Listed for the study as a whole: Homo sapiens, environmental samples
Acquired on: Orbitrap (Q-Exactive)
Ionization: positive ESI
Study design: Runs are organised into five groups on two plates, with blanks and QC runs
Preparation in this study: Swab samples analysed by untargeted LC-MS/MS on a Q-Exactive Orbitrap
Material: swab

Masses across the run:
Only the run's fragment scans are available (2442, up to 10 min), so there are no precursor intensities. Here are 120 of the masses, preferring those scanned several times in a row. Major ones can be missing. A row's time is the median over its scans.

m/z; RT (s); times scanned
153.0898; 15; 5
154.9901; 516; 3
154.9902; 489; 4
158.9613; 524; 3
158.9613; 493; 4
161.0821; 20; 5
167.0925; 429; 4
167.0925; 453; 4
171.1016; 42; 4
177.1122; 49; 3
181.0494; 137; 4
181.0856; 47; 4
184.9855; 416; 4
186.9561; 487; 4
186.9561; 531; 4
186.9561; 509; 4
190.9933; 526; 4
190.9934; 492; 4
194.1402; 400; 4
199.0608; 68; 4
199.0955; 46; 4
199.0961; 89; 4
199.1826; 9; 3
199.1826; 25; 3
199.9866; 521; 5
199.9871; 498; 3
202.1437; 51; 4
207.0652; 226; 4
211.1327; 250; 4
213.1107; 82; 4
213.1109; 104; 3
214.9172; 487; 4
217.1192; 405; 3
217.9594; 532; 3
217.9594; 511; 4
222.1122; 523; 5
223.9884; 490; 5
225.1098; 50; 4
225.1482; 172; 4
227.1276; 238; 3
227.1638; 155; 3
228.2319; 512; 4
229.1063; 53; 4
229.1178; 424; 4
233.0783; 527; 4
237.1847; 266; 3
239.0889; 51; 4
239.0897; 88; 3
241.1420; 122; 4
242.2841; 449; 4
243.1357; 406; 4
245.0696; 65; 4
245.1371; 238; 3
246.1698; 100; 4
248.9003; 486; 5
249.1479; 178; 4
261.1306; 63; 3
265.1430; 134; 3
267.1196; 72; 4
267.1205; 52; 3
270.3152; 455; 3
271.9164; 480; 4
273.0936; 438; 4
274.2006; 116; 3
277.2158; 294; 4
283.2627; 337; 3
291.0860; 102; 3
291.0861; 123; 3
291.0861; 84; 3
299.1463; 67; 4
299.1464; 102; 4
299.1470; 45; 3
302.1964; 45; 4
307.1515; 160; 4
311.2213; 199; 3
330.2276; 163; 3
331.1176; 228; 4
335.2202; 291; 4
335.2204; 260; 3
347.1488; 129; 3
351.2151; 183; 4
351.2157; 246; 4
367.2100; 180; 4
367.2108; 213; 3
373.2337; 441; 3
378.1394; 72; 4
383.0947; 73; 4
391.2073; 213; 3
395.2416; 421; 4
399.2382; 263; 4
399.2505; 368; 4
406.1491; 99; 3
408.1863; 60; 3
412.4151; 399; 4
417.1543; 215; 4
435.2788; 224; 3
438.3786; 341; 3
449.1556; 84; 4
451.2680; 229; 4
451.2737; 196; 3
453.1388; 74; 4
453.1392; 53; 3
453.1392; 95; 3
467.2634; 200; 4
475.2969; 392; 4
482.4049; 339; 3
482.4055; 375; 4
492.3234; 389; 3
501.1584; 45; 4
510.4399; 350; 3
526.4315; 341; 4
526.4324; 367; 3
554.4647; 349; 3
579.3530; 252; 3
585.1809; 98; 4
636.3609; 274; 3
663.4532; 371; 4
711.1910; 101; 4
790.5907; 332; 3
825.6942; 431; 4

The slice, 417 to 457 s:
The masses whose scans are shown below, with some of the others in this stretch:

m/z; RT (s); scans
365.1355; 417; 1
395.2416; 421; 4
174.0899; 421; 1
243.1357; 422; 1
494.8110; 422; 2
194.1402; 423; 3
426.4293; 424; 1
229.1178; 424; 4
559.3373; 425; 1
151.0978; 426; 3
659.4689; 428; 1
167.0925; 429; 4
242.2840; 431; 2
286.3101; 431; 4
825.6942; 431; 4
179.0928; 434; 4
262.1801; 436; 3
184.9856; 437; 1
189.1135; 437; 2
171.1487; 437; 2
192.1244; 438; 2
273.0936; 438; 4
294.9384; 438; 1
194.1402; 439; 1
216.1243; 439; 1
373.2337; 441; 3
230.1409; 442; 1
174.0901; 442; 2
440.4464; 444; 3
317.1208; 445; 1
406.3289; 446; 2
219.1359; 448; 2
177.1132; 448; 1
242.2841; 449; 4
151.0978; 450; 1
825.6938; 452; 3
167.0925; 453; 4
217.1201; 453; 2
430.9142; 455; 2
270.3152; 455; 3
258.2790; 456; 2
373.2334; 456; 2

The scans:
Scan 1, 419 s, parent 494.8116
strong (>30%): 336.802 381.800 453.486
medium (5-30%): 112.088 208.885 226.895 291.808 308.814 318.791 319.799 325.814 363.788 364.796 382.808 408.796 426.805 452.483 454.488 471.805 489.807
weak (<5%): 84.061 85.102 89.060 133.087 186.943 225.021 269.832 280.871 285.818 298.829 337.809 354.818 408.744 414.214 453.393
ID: Likely inorganic or metal-containing ion.

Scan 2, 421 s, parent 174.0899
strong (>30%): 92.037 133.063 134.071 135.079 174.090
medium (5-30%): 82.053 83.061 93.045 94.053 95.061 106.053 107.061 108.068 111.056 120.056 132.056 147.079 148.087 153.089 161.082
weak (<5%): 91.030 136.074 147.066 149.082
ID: Small ions: 161.082 C8H9N4+, 134.071 C7H8N3+, 132.056 C7H6N3+, 120.056 C6H6N3+, 107.061 C6H7N2+, 95.061 C5H7N2+.

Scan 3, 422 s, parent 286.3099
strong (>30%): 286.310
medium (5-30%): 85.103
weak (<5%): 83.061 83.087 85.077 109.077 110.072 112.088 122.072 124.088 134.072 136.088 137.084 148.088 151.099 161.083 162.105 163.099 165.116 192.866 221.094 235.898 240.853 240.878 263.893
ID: The ion is C18H40NO+. This scan alone may not settle the call.

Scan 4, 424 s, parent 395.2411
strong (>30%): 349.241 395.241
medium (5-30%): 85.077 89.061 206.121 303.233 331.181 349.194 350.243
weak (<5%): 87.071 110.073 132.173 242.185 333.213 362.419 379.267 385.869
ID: Tentative composition C20H36NaO6+. This scan alone may not settle the call.

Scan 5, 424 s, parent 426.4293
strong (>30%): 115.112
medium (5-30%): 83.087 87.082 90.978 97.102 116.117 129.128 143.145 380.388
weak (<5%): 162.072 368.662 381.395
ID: Losses from the precursor: C2H6O to 380.388. Ranked ion formulas (unconfirmed): C27H56NO2+, score 0.59. If right, neutral C27H55NO2, [M+H]+. Assuming C27H56NO2+: fragments: 380.388 C25H50NO+, 129.128 C8H17O+, 115.112 C7H15O+, 97.102 C7H13+.

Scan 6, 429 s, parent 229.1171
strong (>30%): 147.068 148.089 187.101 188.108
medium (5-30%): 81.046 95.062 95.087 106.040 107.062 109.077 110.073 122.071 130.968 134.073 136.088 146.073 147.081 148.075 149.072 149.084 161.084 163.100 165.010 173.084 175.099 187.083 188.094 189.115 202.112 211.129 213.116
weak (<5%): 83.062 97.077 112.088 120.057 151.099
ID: Small ions: 122.071 C6H8N3+, 106.040 C5H4N3+.

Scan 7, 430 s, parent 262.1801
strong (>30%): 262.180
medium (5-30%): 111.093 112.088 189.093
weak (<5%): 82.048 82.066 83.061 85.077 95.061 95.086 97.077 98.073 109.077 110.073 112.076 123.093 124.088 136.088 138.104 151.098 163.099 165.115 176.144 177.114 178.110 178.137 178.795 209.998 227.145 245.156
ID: Tentative composition C16H24NO2+.
Annotated peaks:
  82.066 C5H8N+
  95.086 C7H11+
  112.076 C6H10NO+
  136.088 C9H12O+•
  151.098 C9H13NO+•
  163.099 C10H13NO+•
  165.115 C10H15NO+•
  176.144 C12H18N+ loss of C4H6O2
  262.180 C16H24NO2+ (precursor)

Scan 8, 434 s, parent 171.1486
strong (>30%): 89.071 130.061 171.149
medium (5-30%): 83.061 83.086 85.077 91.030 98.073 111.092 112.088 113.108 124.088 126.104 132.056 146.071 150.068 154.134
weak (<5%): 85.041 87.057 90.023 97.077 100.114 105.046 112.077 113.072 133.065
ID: Tentative composition C9H19N2O+. This scan alone may not settle the call.

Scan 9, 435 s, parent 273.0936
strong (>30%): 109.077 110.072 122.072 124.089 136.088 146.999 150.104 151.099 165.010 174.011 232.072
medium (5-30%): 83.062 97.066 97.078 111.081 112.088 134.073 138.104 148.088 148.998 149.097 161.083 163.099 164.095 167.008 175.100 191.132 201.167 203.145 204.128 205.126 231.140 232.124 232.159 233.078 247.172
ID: Unassigned.

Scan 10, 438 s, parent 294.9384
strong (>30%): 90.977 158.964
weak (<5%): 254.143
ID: Likely salt cluster ion.

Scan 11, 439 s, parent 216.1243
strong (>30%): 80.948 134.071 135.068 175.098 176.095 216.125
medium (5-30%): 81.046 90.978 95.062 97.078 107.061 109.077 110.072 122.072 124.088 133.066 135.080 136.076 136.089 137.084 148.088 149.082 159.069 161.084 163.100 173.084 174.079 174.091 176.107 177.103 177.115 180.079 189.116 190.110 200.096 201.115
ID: The ion is C11H14N5+. This scan alone may not settle the call.

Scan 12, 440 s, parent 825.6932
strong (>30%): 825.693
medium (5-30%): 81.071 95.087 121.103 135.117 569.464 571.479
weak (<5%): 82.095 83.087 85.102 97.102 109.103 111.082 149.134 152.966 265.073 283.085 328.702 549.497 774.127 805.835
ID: Tentative composition C53H93O6+. This scan alone may not settle the call.

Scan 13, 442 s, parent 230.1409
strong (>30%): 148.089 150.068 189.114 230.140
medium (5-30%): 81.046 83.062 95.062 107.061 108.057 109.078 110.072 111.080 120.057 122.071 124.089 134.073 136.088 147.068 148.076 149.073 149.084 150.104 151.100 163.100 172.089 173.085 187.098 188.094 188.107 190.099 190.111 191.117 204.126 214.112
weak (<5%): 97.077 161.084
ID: Losses from the precursor: C3H6 to 188.094. Small ions: 122.071 C6H8N3+, 110.072 C5H8N3+, 107.061 C6H7N2+. Possible markers: 110.072 (histidine immonium).

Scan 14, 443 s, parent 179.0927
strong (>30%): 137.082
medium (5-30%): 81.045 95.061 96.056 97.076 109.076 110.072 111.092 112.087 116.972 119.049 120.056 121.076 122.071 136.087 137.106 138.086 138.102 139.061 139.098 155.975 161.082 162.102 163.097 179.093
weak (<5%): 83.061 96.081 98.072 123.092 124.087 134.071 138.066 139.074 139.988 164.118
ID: Ion C8H11N4O+, likely [M+H]+ of C8H10N4O; structure open.
Annotated peaks:
  81.045 C4H5N2+ loss of C4H6N2O
  83.061 C4H7N2+ loss of C4H4N2O
  95.061 C5H7N2+ loss of C3H4N2O
  96.056 C4H6N3+ loss of C4H5NO
  97.076 C5H9N2+ loss of C3H2N2O
  109.076 C6H9N2+ loss of C2H2N2O
  110.072 C5H8N3+ loss of C3H3NO
  111.092 C6H11N2+ loss of C2N2O
  112.087 C5H10N3+ loss of C3HNO
  120.056 C6H6N3+ loss of C2H5NO
  121.076 C7H9N2+ loss of CH2N2O
  122.071 C6H8N3+ loss of C2H3NO
  124.087 C6H10N3+ loss of C2HNO
  136.087 C7H10N3+ loss of HNCO
  137.082 C6H9N4+ loss of C2H2O
  138.066 C6H8N3O+ loss of C2H3N
  139.061 C5H7N4O+ loss of C3H4
  161.082 C8H9N4+ loss of H2O
  179.093 C8H11N4O+ (precursor)

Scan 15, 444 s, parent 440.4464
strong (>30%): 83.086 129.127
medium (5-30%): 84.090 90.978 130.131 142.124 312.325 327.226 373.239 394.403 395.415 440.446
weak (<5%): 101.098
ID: Ranked ion formulas (unconfirmed): C28H58NO2+, score 0.78. If right, neutral C28H57NO2, [M+H]+. Assuming C28H58NO2+: assigned product ions: 394.403 C26H52NO+, 312.325 C20H42NO+, 129.127 C8H17O+, 83.086 C6H11+.

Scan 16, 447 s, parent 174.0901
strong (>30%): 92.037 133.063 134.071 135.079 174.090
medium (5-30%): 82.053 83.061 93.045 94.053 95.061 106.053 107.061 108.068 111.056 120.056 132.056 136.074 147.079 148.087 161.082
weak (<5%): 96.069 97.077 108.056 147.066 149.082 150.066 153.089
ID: Small ions: 161.082 C8H9N4+, 134.071 C7H8N3+, 132.056 C7H6N3+, 120.056 C6H6N3+, 107.061 C6H7N2+.

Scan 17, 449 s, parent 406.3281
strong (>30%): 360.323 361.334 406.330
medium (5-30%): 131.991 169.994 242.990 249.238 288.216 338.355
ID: Ion C23H45NNaO3+, likely [M+Na]+ of C23H45NO3; structure open. This scan alone may not settle the call.
Annotated peaks:
  360.323 C22H43NNaO+ loss of CH2O2
  406.330 C23H45NNaO3+ (precursor)
Candidates for C23H45NO3 [M+Na]+, with the chance of each:
  Serinolamide A, CCCCCCCCCCCCCC=CCCC(=O)N(C)C(CO)COC: 26%
  11-(dodecanoylamino)undecanoic acid, CCCCCCCCCCCC(=O)NCCCCCCCCCCC(=O)O: 3%
  not listed: 71%

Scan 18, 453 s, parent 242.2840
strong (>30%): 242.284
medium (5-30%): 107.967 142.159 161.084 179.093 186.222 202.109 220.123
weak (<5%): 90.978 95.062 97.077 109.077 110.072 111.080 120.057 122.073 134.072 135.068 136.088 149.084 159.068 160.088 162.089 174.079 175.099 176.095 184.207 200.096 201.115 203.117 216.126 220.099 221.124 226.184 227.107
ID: Tentative composition C16H36N+.

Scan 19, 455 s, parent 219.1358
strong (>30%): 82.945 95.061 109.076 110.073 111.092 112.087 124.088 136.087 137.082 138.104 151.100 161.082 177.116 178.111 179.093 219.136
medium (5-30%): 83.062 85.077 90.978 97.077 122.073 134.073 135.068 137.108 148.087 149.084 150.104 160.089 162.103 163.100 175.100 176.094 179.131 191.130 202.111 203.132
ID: Tentative composition C10H15N6+. This ion alone may not settle the call.

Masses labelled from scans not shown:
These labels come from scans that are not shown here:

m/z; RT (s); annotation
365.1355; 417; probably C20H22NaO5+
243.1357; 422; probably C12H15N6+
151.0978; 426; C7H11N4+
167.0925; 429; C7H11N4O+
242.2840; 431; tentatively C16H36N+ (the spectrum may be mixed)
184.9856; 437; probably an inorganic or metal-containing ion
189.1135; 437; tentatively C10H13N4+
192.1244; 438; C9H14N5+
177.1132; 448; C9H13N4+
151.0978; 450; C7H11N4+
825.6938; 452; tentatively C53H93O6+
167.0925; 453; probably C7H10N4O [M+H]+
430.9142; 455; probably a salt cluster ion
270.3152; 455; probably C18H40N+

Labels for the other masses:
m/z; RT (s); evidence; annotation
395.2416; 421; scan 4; tentatively C20H36NaO6+
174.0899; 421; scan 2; unknown
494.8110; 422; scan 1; probably an inorganic or metal-containing ion
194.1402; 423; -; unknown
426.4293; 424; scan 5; unknown
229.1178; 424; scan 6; unknown
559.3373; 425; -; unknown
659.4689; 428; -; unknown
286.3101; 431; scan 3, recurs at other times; probably C18H40NO+ (perhaps background, or a peak's tail)
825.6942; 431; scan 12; tentatively C53H93O6+
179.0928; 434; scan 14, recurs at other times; probably C8H10N4O [M+H]+ (perhaps background, or a peak's tail)
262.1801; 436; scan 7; tentatively C16H24NO2+
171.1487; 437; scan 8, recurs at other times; tentatively C9H19N2O+ (perhaps background, or a peak's tail)
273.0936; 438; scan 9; unknown
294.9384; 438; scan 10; probably a salt cluster ion
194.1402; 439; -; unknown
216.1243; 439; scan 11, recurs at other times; probably C11H14N5+ (perhaps background, or a peak's tail)
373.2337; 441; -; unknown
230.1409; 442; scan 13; unknown
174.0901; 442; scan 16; unknown
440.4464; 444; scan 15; unknown
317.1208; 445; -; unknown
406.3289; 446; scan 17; probably C23H45NO3 [M+Na]+
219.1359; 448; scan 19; tentatively C10H15N6+
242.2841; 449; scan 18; tentatively C16H36N+
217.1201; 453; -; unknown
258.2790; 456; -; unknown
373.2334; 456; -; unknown